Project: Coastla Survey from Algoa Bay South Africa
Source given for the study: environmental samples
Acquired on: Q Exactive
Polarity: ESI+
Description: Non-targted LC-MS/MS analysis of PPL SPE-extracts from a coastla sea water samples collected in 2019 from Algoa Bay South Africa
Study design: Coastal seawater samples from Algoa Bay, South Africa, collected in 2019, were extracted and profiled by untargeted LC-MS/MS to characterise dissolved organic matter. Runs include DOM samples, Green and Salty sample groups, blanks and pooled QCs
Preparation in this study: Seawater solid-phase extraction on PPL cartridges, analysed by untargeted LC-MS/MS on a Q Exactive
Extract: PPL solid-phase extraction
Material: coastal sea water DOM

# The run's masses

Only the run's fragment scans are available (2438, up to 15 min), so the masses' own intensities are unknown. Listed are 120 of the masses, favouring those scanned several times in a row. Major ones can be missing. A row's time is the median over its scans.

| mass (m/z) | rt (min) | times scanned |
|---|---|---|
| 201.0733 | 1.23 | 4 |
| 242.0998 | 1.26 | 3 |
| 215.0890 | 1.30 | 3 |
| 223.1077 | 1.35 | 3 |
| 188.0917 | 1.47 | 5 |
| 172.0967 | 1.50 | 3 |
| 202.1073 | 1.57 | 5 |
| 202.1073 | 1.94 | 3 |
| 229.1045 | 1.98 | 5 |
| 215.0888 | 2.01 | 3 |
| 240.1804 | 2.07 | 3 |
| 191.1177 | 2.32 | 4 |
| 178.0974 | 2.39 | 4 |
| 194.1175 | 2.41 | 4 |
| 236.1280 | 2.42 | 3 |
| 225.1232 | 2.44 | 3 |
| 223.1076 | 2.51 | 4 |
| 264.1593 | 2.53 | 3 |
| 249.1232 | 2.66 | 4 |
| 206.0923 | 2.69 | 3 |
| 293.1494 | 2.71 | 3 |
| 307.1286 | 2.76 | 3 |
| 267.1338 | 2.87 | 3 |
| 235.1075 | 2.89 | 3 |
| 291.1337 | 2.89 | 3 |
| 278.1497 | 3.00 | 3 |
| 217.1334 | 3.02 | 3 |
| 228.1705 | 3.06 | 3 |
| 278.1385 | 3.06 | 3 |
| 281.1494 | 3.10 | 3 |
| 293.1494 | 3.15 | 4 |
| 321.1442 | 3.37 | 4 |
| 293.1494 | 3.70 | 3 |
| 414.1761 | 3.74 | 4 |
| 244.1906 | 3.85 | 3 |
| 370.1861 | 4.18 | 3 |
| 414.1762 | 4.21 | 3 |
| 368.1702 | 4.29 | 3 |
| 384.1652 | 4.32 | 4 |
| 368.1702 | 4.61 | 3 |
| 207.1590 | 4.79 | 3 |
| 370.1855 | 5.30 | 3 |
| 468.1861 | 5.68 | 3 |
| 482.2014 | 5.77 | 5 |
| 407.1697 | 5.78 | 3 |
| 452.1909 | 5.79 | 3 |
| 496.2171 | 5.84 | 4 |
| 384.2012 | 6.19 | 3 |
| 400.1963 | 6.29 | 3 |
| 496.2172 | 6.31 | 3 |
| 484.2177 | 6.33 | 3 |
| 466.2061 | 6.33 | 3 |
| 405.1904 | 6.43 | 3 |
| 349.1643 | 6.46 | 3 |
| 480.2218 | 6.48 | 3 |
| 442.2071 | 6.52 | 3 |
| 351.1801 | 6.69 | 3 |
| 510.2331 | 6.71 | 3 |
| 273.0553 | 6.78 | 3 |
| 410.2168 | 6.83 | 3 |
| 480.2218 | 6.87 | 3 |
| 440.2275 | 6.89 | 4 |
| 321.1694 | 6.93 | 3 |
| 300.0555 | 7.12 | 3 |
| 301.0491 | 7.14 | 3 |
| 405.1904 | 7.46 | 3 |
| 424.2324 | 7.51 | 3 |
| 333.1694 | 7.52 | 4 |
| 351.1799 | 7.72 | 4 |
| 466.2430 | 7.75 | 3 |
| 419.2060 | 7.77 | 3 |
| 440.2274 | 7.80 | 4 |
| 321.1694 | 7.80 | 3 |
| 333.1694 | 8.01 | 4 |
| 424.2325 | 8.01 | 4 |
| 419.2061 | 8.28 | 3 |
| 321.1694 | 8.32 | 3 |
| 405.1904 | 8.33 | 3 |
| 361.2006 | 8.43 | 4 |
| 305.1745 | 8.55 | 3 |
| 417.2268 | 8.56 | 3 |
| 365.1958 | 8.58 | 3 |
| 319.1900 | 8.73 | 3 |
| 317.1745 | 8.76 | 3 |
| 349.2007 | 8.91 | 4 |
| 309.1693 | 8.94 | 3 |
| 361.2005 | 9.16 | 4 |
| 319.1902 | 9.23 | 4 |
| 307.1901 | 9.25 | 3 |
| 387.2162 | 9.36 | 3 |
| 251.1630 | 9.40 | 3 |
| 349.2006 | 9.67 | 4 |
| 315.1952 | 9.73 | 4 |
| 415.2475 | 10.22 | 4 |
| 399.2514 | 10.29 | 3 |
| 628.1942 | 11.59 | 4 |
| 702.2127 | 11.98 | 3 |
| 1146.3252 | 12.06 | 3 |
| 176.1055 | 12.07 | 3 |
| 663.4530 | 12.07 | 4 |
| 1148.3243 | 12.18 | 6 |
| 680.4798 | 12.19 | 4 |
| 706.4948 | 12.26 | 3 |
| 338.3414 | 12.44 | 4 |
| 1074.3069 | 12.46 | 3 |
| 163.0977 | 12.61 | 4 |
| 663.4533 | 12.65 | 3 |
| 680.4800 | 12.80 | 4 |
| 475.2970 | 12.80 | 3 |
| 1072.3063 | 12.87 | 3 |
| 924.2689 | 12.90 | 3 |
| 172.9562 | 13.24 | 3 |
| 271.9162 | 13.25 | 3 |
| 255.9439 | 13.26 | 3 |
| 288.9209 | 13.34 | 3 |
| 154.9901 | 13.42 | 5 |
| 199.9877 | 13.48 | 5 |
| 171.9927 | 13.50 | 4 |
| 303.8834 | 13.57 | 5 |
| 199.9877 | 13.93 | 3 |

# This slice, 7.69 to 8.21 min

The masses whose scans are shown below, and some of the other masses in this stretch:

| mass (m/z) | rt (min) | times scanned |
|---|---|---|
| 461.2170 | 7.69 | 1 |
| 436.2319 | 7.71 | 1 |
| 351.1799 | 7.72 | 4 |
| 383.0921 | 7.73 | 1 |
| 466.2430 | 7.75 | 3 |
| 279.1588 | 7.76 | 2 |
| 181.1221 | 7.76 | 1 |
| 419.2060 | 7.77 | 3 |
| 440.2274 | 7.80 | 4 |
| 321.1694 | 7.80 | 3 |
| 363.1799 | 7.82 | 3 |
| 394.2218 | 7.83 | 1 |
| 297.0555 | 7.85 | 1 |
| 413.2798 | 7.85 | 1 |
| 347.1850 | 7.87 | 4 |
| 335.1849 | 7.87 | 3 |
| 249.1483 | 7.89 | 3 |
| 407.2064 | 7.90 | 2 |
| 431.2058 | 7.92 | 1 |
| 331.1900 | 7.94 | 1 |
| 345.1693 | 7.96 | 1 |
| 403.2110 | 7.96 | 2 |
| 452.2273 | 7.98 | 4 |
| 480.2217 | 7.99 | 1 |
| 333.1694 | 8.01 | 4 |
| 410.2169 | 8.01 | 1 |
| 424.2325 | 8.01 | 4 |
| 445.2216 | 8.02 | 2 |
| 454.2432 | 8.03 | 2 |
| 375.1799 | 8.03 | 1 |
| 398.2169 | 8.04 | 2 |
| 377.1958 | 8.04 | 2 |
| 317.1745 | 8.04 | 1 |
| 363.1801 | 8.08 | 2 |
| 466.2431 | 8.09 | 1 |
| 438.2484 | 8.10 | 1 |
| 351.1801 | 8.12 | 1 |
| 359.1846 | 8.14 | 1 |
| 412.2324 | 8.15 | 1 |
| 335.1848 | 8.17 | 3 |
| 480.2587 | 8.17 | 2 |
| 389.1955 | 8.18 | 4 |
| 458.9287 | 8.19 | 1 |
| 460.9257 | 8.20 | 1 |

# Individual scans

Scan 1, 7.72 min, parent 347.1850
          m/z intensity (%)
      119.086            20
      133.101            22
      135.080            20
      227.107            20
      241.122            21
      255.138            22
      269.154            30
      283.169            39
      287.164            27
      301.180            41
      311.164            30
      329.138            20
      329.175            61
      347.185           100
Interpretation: Ion formula C20H27O5+; adduct and structure open.
Assigned peaks:
347.185 C20H27O5+ (precursor)
329.175 C20H25O4+ (H2O lost)
311.164 C20H23O3+ (2 H2O lost)
301.180 C19H25O3+ (CH2O2 lost)
287.164 C18H23O3+ (C2H4O2 lost)
283.169 C19H23O2+ (CH2O2 + H2O lost)
269.154 C18H21O2+ (C2H6O3 lost)
255.138 C17H19O2+ (C3H8O3 lost)
241.122 C16H17O2+ (C4H10O3 lost)
227.107 C15H15O2+ (C5H12O3 lost)
119.086 C9H11+

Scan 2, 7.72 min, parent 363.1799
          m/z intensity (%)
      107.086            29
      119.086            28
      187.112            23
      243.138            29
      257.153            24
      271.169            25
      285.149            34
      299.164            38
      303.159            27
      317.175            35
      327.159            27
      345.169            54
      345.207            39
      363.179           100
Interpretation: Ion C20H27O6+, likely [M+H]+ of C20H26O6; structure open.
Assigned peaks:
363.179 C20H27O6+ (precursor)
345.169 C20H25O5+ (H2O lost)
327.159 C20H23O4+ (2 H2O lost)
317.175 C19H25O4+ (CH2O2 lost)
303.159 C18H23O4+ (C2H4O2 lost)
299.164 C19H23O3+ (CH2O2 + H2O lost)
285.149 C18H21O3+ (C2H6O3 lost)
271.169 C18H23O2+ (C2H4O4 lost)
257.153 C17H21O2+ (C3H6O4 lost)
243.138 C16H19O2+ (C4H8O4 lost)
187.112 C13H15O+ (C7H12O5 lost)
119.086 C9H11+
107.086 C8H11+

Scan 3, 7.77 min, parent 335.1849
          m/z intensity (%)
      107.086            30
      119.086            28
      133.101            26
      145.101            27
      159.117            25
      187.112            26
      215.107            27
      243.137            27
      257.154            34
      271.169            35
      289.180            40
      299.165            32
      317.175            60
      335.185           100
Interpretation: Ion formula C19H27O5+; adduct and structure open.
Assigned peaks:
335.185 C19H27O5+ (precursor)
317.175 C19H25O4+ (H2O lost)
299.165 C19H23O3+ (2 H2O lost)
289.180 C18H25O3+ (CH2O2 lost)
271.169 C18H23O2+ (CH2O2 + H2O lost)
257.154 C17H21O2+ (C2H6O3 lost)
243.137 C16H19O2+ (C3H8O3 lost)
215.107 C14H15O2+ (C5H12O3 lost)
187.112 C13H15O+ (C6H12O4 lost)
119.086 C9H11+
107.086 C8H11+

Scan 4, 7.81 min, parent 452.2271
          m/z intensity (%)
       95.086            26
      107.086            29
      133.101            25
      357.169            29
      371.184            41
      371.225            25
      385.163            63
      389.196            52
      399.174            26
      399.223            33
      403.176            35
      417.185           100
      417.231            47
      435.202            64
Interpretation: Ion C23H34NO8+, likely [M+NH4]+ of C23H30O8; structure open.
Assigned peaks:
435.202 C23H31O8+ (NH3 lost)
403.176 C22H27O7+
389.196 C22H29O6+ (CH5NO2 lost)
357.169 C21H25O5+
107.086 C8H11+
95.086 C7H11+

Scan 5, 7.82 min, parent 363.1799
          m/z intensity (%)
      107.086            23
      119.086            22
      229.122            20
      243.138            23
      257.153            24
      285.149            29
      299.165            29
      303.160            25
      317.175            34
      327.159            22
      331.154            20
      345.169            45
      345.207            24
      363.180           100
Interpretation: Ion formula C20H27O6+; adduct and structure open.
Assigned peaks:
363.180 C20H27O6+ (precursor)
345.169 C20H25O5+ (H2O lost)
331.154 C19H23O5+ (CH4O lost)
327.159 C20H23O4+ (2 H2O lost)
317.175 C19H25O4+ (CH2O2 lost)
303.160 C18H23O4+ (C2H4O2 lost)
299.165 C19H23O3+ (CH2O2 + H2O lost)
285.149 C18H21O3+ (C2H6O3 lost)
257.153 C17H21O2+ (C3H6O4 lost)
243.138 C16H19O2+ (C4H8O4 lost)
229.122 C15H17O2+ (C5H10O4 lost)
119.086 C9H11+
107.086 C8H11+

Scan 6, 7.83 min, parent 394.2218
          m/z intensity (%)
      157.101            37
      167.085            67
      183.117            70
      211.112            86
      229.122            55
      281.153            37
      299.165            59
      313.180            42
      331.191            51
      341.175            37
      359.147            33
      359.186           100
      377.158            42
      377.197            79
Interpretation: Ion C21H32NO6+, likely [M+NH4]+ of C21H28O6; structure open. Class: Prenol lipids.
Assigned peaks:
377.197 C21H29O6+ (NH3 lost)
359.186 C21H27O5+ (H2O + NH3 lost)
341.175 C21H25O4+ (2 H2O + NH3 lost)
331.191 C20H27O4+ (CH5NO2 lost)
313.180 C20H25O3+
299.165 C19H23O3+
281.153 C19H21O2+
229.122 C15H17O2+ (C6H15NO4 lost)
211.112 C15H15O+
183.117 C14H15+
167.085 C13H11+
157.101 C12H13+

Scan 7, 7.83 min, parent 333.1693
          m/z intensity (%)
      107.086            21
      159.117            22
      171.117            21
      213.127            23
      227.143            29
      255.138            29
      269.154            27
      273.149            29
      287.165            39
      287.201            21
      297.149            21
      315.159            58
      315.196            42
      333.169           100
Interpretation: Ion formula C19H25O5+; adduct and structure open.
Assigned peaks:
333.169 C19H25O5+ (precursor)
315.159 C19H23O4+ (H2O lost)
297.149 C19H21O3+ (2 H2O lost)
287.165 C18H23O3+ (CH2O2 lost)
273.149 C17H21O3+ (C2H4O2 lost)
269.154 C18H21O2+ (CH2O2 + H2O lost)
255.138 C17H19O2+ (C2H6O3 lost)
227.143 C16H19O+ (C3H6O4 lost)
213.127 C15H17O+ (C4H8O4 lost)
171.117 C13H15+ (C6H10O5 lost)
107.086 C8H11+

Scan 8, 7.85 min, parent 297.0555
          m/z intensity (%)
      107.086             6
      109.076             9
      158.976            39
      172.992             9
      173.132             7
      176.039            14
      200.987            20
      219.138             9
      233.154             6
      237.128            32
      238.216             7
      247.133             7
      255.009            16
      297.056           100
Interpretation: imazalil, C=CCOC(Cn1ccnc1)c1ccc(Cl)cc1Cl or a close isomer (C14H14Cl2N2O, [M+H]+).
Chance of each structure for C14H14Cl2N2O [M+H]+:
24% imazalil, C=CCOC(Cn1ccnc1)c1ccc(Cl)cc1Cl
76% not listed
Assigned peaks:
297.056 C14H15Cl2N2O+ (precursor)
255.009 C11H9Cl2N2O+ (C3H6 lost)
200.987 C9H7Cl2O+ (C5H8N2 lost)
176.039 C11H9Cl+•
172.992 C8H7Cl2+ (C6H8N2O lost)
158.976 C7H5Cl2+ (C7H10N2O lost)
109.076 C6H9N2+ (C8H6Cl2O lost)
107.086 C8H11+ (C6H4Cl2N2O lost)

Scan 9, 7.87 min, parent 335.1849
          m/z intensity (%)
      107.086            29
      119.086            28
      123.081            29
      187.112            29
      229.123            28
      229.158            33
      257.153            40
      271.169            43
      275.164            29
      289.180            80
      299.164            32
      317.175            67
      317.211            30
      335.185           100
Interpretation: Ion formula C19H27O5+; adduct and structure open.
Assigned peaks:
335.185 C19H27O5+ (precursor)
317.175 C19H25O4+ (H2O lost)
299.164 C19H23O3+ (2 H2O lost)
289.180 C18H25O3+ (CH2O2 lost)
275.164 C17H23O3+ (C2H4O2 lost)
271.169 C18H23O2+ (CH2O2 + H2O lost)
257.153 C17H21O2+ (C2H6O3 lost)
229.158 C16H21O+ (C3H6O4 lost)
229.123 C15H17O2+ (C4H10O3 lost)
187.112 C13H15O+ (C6H12O4 lost)
119.086 C9H11+
107.086 C8H11+

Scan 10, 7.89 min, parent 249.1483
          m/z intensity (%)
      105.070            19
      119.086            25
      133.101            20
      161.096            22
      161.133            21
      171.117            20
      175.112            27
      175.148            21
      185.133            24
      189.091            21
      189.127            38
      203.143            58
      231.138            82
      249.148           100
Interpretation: Ion C15H21O3+, likely [M+H]+ of C15H20O3; structure open.
Assigned peaks:
249.148 C15H21O3+ (precursor)
231.138 C15H19O2+ (H2O lost)
203.143 C14H19O+ (CH2O2 lost)
189.127 C13H17O+ (C2H4O2 lost)
189.091 C12H13O2+ (C3H8O lost)
185.133 C14H17+ (CH2O2 + H2O lost)
175.148 C13H19+ (C2H2O3 lost)
175.112 C12H15O+ (C3H6O2 lost)
171.117 C13H15+ (C2H6O3 lost)
161.133 C12H17+ (C3H4O3 lost)
119.086 C9H11+ (C6H10O3 lost)
105.070 C8H9+ (C7H12O3 lost)

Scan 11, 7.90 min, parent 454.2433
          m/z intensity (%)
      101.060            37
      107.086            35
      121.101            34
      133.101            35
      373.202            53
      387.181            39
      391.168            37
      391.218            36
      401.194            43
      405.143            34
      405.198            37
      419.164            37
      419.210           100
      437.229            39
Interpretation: Ion C23H36NO8+, likely [M+NH4]+ of C23H32O8; structure open.
Assigned peaks:
387.181 C22H27O6+
373.202 C22H29O5+
107.086 C8H11+
101.060 C5H9O2+

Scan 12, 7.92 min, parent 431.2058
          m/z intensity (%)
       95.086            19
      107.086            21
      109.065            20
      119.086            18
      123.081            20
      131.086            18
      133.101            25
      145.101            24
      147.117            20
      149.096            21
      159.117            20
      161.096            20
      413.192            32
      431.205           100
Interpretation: Ion C24H31O7+, likely [M+H]+ of C24H30O7; structure open.
Assigned peaks:
431.205 C24H31O7+ (precursor)
147.117 C11H15+
131.086 C10H11+
119.086 C9H11+
109.065 C7H9O+
107.086 C8H11+
95.086 C7H11+

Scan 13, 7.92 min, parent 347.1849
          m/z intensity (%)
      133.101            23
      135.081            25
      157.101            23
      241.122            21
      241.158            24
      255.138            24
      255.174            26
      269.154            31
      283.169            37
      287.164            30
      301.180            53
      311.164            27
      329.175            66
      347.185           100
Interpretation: Ion formula C20H27O5+; adduct and structure open.
Assigned peaks:
347.185 C20H27O5+ (precursor)
329.175 C20H25O4+ (H2O lost)
311.164 C20H23O3+ (2 H2O lost)
301.180 C19H25O3+ (CH2O2 lost)
287.164 C18H23O3+ (C2H4O2 lost)
283.169 C19H23O2+ (CH2O2 + H2O lost)
269.154 C18H21O2+ (C2H6O3 lost)
255.174 C18H23O+ (C2H4O4 lost)
255.138 C17H19O2+ (C3H8O3 lost)
241.158 C17H21O+ (C3H6O4 lost)
241.122 C16H17O2+ (C4H10O3 lost)
157.101 C12H13+ (C8H14O5 lost)

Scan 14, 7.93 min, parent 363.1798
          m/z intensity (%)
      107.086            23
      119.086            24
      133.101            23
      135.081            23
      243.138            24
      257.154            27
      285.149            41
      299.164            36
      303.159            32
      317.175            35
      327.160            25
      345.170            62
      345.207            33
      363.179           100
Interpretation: Ion formula C20H27O6+; adduct and structure open.
Assigned peaks:
363.179 C20H27O6+ (precursor)
345.170 C20H25O5+ (H2O lost)
327.160 C20H23O4+ (2 H2O lost)
317.175 C19H25O4+ (CH2O2 lost)
303.159 C18H23O4+ (C2H4O2 lost)
299.164 C19H23O3+ (CH2O2 + H2O lost)
285.149 C18H21O3+ (C2H6O3 lost)
257.154 C17H21O2+ (C3H6O4 lost)
243.138 C16H19O2+ (C4H8O4 lost)
119.086 C9H11+
107.086 C8H11+

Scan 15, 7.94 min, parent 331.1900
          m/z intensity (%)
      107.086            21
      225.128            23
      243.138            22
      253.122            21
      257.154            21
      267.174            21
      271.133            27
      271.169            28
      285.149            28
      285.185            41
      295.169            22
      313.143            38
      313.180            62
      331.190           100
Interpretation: Ion formula C20H27O4+; adduct and structure open.
Assigned peaks:
331.190 C20H27O4+ (precursor)
313.180 C20H25O3+ (H2O lost)
295.169 C20H23O2+ (2 H2O lost)
285.185 C19H25O2+ (CH2O2 lost)
285.149 C18H21O3+ (C2H6O lost)
271.169 C18H23O2+ (C2H4O2 lost)
271.133 C17H19O3+ (C3H8O lost)
267.174 C19H23O+ (CH2O2 + H2O lost)
257.154 C17H21O2+ (C3H6O2 lost)
253.122 C17H17O2+
243.138 C16H19O2+ (C4H8O2 lost)
225.128 C16H17O+ (C4H10O3 lost)
107.086 C8H11+

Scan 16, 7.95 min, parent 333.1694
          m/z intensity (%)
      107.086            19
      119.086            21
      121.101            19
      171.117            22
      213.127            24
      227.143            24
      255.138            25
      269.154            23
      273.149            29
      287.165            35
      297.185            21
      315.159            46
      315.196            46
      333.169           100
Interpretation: Ion formula C19H25O5+; adduct and structure open.
Assigned peaks:
333.169 C19H25O5+ (precursor)
315.159 C19H23O4+ (H2O lost)
287.165 C18H23O3+ (CH2O2 lost)
273.149 C17H21O3+ (C2H4O2 lost)
269.154 C18H21O2+ (CH2O2 + H2O lost)
255.138 C17H19O2+ (C2H6O3 lost)
227.143 C16H19O+ (C3H6O4 lost)
213.127 C15H17O+ (C4H8O4 lost)
171.117 C13H15+ (C6H10O5 lost)
119.086 C9H11+
107.086 C8H11+

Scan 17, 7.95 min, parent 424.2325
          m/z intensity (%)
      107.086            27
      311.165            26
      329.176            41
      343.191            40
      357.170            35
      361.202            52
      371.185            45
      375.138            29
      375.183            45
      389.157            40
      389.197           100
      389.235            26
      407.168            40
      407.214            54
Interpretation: Ion C22H34NO7+, likely [M+NH4]+ of C22H30O7; structure open.
Assigned peaks:
389.197 C22H29O6+ (H2O + NH3 lost)
371.185 C22H27O5+ (2 H2O + NH3 lost)
357.170 C21H25O5+
343.191 C21H27O4+
329.176 C20H25O4+
311.165 C20H23O3+
107.086 C8H11+

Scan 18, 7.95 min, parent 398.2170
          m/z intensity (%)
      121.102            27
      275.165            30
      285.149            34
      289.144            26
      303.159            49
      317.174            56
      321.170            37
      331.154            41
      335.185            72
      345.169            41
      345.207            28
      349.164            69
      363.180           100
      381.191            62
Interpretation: Ion C20H32NO7+, likely [M+NH4]+ of C20H28O7; structure open.
Assigned peaks:
381.191 C20H29O7+ (NH3 lost)
363.180 C20H27O6+ (H2O + NH3 lost)
349.164 C19H25O6+
345.169 C20H25O5+ (2 H2O + NH3 lost)
335.185 C19H27O5+ (CH5NO2 lost)
331.154 C19H23O5+
321.170 C18H25O5+ (C2H7NO2 lost)
317.174 C19H25O4+
303.159 C18H23O4+
289.144 C17H21O4+
285.149 C18H21O3+
275.165 C17H23O3+ (C3H9NO4 lost)

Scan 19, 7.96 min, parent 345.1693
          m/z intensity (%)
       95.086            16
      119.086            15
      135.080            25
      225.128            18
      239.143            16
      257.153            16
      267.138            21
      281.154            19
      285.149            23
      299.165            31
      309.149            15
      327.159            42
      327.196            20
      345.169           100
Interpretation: Appears at about the same time as scan 18, and the two masses fit one molecule, C20H28O7, as [M+NH4]+ there and [M+H-2H2O]+ here. That would make the ion C20H25O5+.
Assigned peaks:
345.169 C20H25O5+ (precursor)
327.159 C20H23O4+ (H2O lost)
309.149 C20H21O3+ (2 H2O lost)
299.165 C19H23O3+ (CH2O2 lost)
285.149 C18H21O3+ (C2H4O2 lost)
281.154 C19H21O2+ (CH2O2 + H2O lost)
267.138 C18H19O2+ (C2H6O3 lost)
239.143 C17H19O+ (C3H6O4 lost)
225.128 C16H17O+ (C4H8O4 lost)
119.086 C9H11+
95.086 C7H11+

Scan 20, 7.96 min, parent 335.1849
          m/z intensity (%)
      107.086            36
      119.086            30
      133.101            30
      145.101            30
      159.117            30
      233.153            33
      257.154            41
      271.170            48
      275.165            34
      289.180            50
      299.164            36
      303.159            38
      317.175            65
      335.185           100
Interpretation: Ion formula C19H27O5+; adduct and structure open.
Assigned peaks:
335.185 C19H27O5+ (precursor)
317.175 C19H25O4+ (H2O lost)
303.159 C18H23O4+ (CH4O lost)
299.164 C19H23O3+ (2 H2O lost)
289.180 C18H25O3+ (CH2O2 lost)
275.165 C17H23O3+ (C2H4O2 lost)
271.170 C18H23O2+ (CH2O2 + H2O lost)
257.154 C17H21O2+ (C2H6O3 lost)
233.153 C15H21O2+ (C4H6O3 lost)
119.086 C9H11+
107.086 C8H11+

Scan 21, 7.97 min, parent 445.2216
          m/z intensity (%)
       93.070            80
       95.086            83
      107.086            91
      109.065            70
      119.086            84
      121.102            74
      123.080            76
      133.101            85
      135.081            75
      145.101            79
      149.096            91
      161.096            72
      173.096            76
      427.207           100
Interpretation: Ion formula C25H33O7+; adduct and structure open.
Assigned peaks:
119.086 C9H11+
109.065 C7H9O+
107.086 C8H11+
95.086 C7H11+
93.070 C7H9+

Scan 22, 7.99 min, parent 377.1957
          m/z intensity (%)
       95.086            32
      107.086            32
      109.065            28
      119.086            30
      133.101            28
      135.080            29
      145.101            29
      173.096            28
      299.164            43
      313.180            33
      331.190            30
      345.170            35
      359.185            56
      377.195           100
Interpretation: Ion formula C21H29O6+; adduct and structure open. Class: Prenol lipids.
Assigned peaks:
377.195 C21H29O6+ (precursor)
359.185 C21H27O5+ (H2O lost)
345.170 C20H25O5+ (CH4O lost)
331.190 C20H27O4+ (CH2O2 lost)
313.180 C20H25O3+ (CH2O2 + H2O lost)
299.164 C19H23O3+ (C2H6O3 lost)
119.086 C9H11+
109.065 C7H9O+
107.086 C8H11+
95.086 C7H11+

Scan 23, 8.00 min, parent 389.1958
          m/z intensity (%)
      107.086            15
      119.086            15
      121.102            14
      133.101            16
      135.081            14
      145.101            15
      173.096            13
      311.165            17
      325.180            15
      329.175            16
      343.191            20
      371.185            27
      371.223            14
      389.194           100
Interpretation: Ion formula C22H29O6+; adduct and structure open.
Assigned peaks:
389.194 C22H29O6+ (precursor)
371.185 C22H27O5+ (H2O lost)
343.191 C21H27O4+ (CH2O2 lost)
329.175 C20H25O4+ (C2H4O2 lost)
325.180 C21H25O3+ (CH2O2 + H2O lost)
311.165 C20H23O3+ (C2H6O3 lost)
119.086 C9H11+
107.086 C8H11+

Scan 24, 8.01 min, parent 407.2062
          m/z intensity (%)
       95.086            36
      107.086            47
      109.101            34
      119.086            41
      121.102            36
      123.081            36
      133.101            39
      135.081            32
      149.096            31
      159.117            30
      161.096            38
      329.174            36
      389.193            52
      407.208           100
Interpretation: Ion C22H31O7+, likely [M+H]+ of C22H30O7; structure open. Class: Prenol lipids.
Assigned peaks:
407.208 C22H31O7+ (precursor)
329.174 C20H25O4+ (C2H6O3 lost)
119.086 C9H11+
109.101 C8H13+
107.086 C8H11+
95.086 C7H11+

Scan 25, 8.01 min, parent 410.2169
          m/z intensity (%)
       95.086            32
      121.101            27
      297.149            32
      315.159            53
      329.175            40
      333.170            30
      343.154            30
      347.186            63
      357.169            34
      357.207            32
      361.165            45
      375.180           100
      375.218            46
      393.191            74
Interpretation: Ion C21H32NO7+, likely [M+NH4]+ of C21H28O7; structure open. This scan alone may not settle the call.
Assigned peaks:
393.191 C21H29O7+ (NH3 lost)
375.180 C21H27O6+ (H2O + NH3 lost)
361.165 C20H25O6+
357.169 C21H25O5+ (2 H2O + NH3 lost)
347.186 C20H27O5+ (CH5NO2 lost)
343.154 C20H23O5+
333.170 C19H25O5+ (C2H7NO2 lost)
329.175 C20H25O4+
315.159 C19H23O4+
297.149 C19H21O3+
95.086 C7H11+

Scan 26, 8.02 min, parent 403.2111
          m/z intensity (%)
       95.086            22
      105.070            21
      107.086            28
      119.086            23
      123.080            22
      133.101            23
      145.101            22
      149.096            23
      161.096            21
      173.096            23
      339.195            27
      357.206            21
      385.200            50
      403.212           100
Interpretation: Ion formula C23H31O6+; adduct and structure open.
Assigned peaks:
403.212 C23H31O6+ (precursor)
385.200 C23H29O5+ (H2O lost)
357.206 C22H29O4+ (CH2O2 lost)
339.195 C22H27O3+ (CH2O2 + H2O lost)
119.086 C9H11+
107.086 C8H11+
105.070 C8H9+
95.086 C7H11+

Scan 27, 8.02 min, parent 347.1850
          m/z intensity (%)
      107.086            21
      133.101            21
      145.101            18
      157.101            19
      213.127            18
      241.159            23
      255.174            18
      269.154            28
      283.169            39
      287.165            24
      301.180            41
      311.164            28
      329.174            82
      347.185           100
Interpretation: Ion formula C20H27O5+; adduct and structure open.
Assigned peaks:
347.185 C20H27O5+ (precursor)
329.174 C20H25O4+ (H2O lost)
311.164 C20H23O3+ (2 H2O lost)
301.180 C19H25O3+ (CH2O2 lost)
287.165 C18H23O3+ (C2H4O2 lost)
283.169 C19H23O2+ (CH2O2 + H2O lost)
269.154 C18H21O2+ (C2H6O3 lost)
255.174 C18H23O+ (C2H4O4 lost)
241.159 C17H21O+ (C3H6O4 lost)
213.127 C15H17O+ (C5H10O4 lost)
157.101 C12H13+ (C8H14O5 lost)
107.086 C8H11+

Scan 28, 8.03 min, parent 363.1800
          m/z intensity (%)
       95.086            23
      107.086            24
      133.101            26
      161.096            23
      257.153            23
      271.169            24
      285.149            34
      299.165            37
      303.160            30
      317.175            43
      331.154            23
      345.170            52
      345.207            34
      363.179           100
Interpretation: Ion C20H27O6+, likely [M+H]+ of C20H26O6; structure open.
Assigned peaks:
363.179 C20H27O6+ (precursor)
345.170 C20H25O5+ (H2O lost)
331.154 C19H23O5+ (CH4O lost)
317.175 C19H25O4+ (CH2O2 lost)
303.160 C18H23O4+ (C2H4O2 lost)
299.165 C19H23O3+ (CH2O2 + H2O lost)
285.149 C18H21O3+ (C2H6O3 lost)
271.169 C18H23O2+ (C2H4O4 lost)
107.086 C8H11+
95.086 C7H11+

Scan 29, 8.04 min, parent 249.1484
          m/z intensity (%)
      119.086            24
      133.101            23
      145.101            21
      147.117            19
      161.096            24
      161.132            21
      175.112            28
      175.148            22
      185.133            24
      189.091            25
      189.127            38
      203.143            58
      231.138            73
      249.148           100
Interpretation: Ion C15H21O3+, likely [M+H]+ of C15H20O3; structure open. Class: Prenol lipids.
Assigned peaks:
249.148 C15H21O3+ (precursor)
231.138 C15H19O2+ (H2O lost)
203.143 C14H19O+ (CH2O2 lost)
189.127 C13H17O+ (C2H4O2 lost)
189.091 C12H13O2+ (C3H8O lost)
185.133 C14H17+ (CH2O2 + H2O lost)
175.148 C13H19+ (C2H2O3 lost)
175.112 C12H15O+ (C3H6O2 lost)
161.132 C12H17+ (C3H4O3 lost)
147.117 C11H15+ (C4H6O3 lost)
119.086 C9H11+ (C6H10O3 lost)

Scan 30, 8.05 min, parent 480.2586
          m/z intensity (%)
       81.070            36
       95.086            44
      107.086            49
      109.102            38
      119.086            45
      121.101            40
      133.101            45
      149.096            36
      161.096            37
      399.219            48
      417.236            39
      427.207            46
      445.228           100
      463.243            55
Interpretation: Ion formula C25H38NO8+; adduct and structure open.
Assigned peaks:
417.236 C20H35NO8+•
119.086 C9H11+
109.102 C8H13+
107.086 C8H11+
95.086 C7H11+
81.070 C6H9+

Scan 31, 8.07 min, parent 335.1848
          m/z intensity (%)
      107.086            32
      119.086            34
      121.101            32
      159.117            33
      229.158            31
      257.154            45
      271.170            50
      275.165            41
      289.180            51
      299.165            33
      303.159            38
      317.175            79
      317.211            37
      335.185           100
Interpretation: Ion formula C19H27O5+; adduct and structure open.
Assigned peaks:
335.185 C19H27O5+ (precursor)
317.175 C19H25O4+ (H2O lost)
303.159 C18H23O4+ (CH4O lost)
299.165 C19H23O3+ (2 H2O lost)
289.180 C18H25O3+ (CH2O2 lost)
275.165 C17H23O3+ (C2H4O2 lost)
271.170 C18H23O2+ (CH2O2 + H2O lost)
257.154 C17H21O2+ (C2H6O3 lost)
229.158 C16H21O+ (C3H6O4 lost)
119.086 C9H11+
107.086 C8H11+

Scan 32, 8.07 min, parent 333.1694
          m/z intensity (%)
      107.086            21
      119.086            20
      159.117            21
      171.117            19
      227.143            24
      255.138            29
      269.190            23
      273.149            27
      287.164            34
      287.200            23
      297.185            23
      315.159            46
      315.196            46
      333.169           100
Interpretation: Ion formula C19H25O5+; adduct and structure open.
Assigned peaks:
333.169 C19H25O5+ (precursor)
315.159 C19H23O4+ (H2O lost)
287.164 C18H23O3+ (CH2O2 lost)
273.149 C17H21O3+ (C2H4O2 lost)
255.138 C17H19O2+ (C2H6O3 lost)
227.143 C16H19O+ (C3H6O4 lost)
171.117 C13H15+ (C6H10O5 lost)
119.086 C9H11+
107.086 C8H11+

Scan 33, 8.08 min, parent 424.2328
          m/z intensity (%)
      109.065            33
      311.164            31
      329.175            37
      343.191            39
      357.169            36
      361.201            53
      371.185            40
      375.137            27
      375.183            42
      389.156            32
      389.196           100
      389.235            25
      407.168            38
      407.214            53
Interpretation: Ion C22H34NO7+, likely [M+NH4]+ of C22H30O7; structure open.
Assigned peaks:
389.196 C22H29O6+ (H2O + NH3 lost)
371.185 C22H27O5+ (2 H2O + NH3 lost)
361.201 C21H29O5+ (CH5NO2 lost)
357.169 C21H25O5+
343.191 C21H27O4+
329.175 C20H25O4+
311.164 C20H23O3+
109.065 C7H9O+

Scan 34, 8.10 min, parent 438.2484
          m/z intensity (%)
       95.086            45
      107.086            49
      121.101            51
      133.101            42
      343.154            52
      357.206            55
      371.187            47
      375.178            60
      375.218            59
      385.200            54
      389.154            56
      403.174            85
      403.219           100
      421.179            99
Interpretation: Ion C23H36NO7+, likely [M+NH4]+ of C23H32O7; structure open.
Assigned peaks:
375.218 C22H31O5+ (CH5NO2 lost)
371.187 C22H27O5+
357.206 C22H29O4+
343.154 C20H23O5+
107.086 C8H11+
95.086 C7H11+

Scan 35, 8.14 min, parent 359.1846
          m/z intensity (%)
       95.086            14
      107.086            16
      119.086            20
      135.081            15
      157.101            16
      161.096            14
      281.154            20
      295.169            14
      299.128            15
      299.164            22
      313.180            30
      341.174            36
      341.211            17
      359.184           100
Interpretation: Ion formula C21H27O5+; adduct and structure open.
Assigned peaks:
359.184 C21H27O5+ (precursor)
341.174 C21H25O4+ (H2O lost)
313.180 C20H25O3+ (CH2O2 lost)
299.164 C19H23O3+ (C2H4O2 lost)
299.128 C18H19O4+ (C3H8O lost)
295.169 C20H23O2+ (CH2O2 + H2O lost)
281.154 C19H21O2+ (C2H6O3 lost)
157.101 C12H13+
119.086 C9H11+
107.086 C8H11+
95.086 C7H11+

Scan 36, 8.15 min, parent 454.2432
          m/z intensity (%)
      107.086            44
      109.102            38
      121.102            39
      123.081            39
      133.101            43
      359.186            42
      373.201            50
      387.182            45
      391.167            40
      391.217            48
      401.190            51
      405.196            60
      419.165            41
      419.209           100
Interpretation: Ion C23H36NO8+, likely [M+NH4]+ of C23H32O8; structure open.
Assigned peaks:
373.201 C22H29O5+
359.186 C21H27O5+
109.102 C8H13+
107.086 C8H11+

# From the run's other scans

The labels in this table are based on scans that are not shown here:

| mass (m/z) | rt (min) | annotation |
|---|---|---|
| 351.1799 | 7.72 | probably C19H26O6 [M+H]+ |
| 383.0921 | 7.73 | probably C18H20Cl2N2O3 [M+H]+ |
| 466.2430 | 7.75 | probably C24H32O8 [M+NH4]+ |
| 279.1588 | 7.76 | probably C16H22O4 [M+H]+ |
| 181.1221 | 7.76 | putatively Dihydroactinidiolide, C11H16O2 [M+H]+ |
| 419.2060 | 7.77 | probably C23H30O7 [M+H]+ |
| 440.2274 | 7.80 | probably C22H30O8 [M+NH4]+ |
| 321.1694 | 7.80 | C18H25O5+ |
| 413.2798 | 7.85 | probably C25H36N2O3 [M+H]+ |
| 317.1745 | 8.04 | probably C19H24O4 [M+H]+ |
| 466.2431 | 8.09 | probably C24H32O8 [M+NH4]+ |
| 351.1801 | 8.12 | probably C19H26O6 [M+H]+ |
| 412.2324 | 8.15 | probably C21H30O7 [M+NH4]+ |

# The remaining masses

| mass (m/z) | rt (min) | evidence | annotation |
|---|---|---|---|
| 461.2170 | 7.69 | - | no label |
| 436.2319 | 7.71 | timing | probably [M+NH4]+ of the molecule that gives 419.2060 (C23H30O7) |
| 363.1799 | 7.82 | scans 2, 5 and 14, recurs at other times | probably C20H26O6 [M+H]+ (perhaps background, or a peak's tail) |
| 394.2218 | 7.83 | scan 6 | probably C21H28O6 [M+NH4]+ |
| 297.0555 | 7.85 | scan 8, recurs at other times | imazalil or an isomer, C14H14Cl2N2O [M+H]+ (perhaps background, or a peak's tail) |
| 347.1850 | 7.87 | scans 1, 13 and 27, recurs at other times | C20H27O5+ (perhaps background, or a peak's tail) |
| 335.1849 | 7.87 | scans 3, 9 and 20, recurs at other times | C19H27O5+ (perhaps background, or a peak's tail) |
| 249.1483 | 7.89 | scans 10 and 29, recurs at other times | probably C15H20O3 [M+H]+ (perhaps background, or a peak's tail) |
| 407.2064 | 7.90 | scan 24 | probably C22H30O7 [M+H]+ |
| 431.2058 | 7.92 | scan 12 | probably C24H30O7 [M+H]+ |
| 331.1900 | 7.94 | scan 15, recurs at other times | C20H27O4+ (perhaps background, or a peak's tail) |
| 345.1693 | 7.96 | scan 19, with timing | probably [M+H-2H2O]+ of the molecule that gives 398.2169 (C20H28O7) |
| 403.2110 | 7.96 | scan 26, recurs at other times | C23H31O6+ (perhaps background, or a peak's tail) |
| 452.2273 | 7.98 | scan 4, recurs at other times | probably C23H30O8 [M+NH4]+ (perhaps background, or a peak's tail) |
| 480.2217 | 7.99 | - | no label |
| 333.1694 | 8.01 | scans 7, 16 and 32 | C19H25O5+ |
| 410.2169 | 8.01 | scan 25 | probably C21H28O7 [M+NH4]+ |
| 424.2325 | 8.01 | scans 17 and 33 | probably C22H30O7 [M+NH4]+ |
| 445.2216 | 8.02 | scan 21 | C25H33O7+ |
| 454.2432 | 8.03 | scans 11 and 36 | probably C23H32O8 [M+NH4]+ |
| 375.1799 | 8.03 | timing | probably [M+H-H2O]+ of the molecule that gives 410.2169 (C21H28O7) |
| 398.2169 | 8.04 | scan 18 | probably C20H28O7 [M+NH4]+ |
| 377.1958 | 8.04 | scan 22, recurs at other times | C21H29O6+ (perhaps background, or a peak's tail) |
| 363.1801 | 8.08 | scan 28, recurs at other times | probably C20H26O6 [M+H]+ (perhaps background, or a peak's tail) |
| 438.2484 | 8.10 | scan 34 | probably C23H32O7 [M+NH4]+ |
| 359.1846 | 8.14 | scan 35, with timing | probably [M+H-2H2O]+ of the molecule that gives 412.2324 (C21H30O7) |
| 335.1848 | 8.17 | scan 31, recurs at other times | C19H27O5+ (perhaps background, or a peak's tail) |
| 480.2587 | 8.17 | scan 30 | C25H38NO8+ |
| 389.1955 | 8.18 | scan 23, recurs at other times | C22H29O6+ (perhaps background, or a peak's tail) |
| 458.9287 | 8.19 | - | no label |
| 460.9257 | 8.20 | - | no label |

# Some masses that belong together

- At 7.77 min, 2 masses probably come from one molecule, C23H30O7: 419.2060 [M+H]+ and 436.2319 [M+NH4]+.
- At 8.01 min, 2 masses probably come from one molecule, C21H28O7: 410.2169 [M+NH4]+ and 375.1799 [M+H-H2O]+.
- At 8.04 min, 2 masses probably come from one molecule, C20H28O7: 398.2169 [M+NH4]+ and 345.1693 [M+H-2H2O]+.
- At 8.15 min, 2 masses probably come from one molecule, C21H30O7: 412.2324 [M+NH4]+ and 359.1846 [M+H-2H2O]+.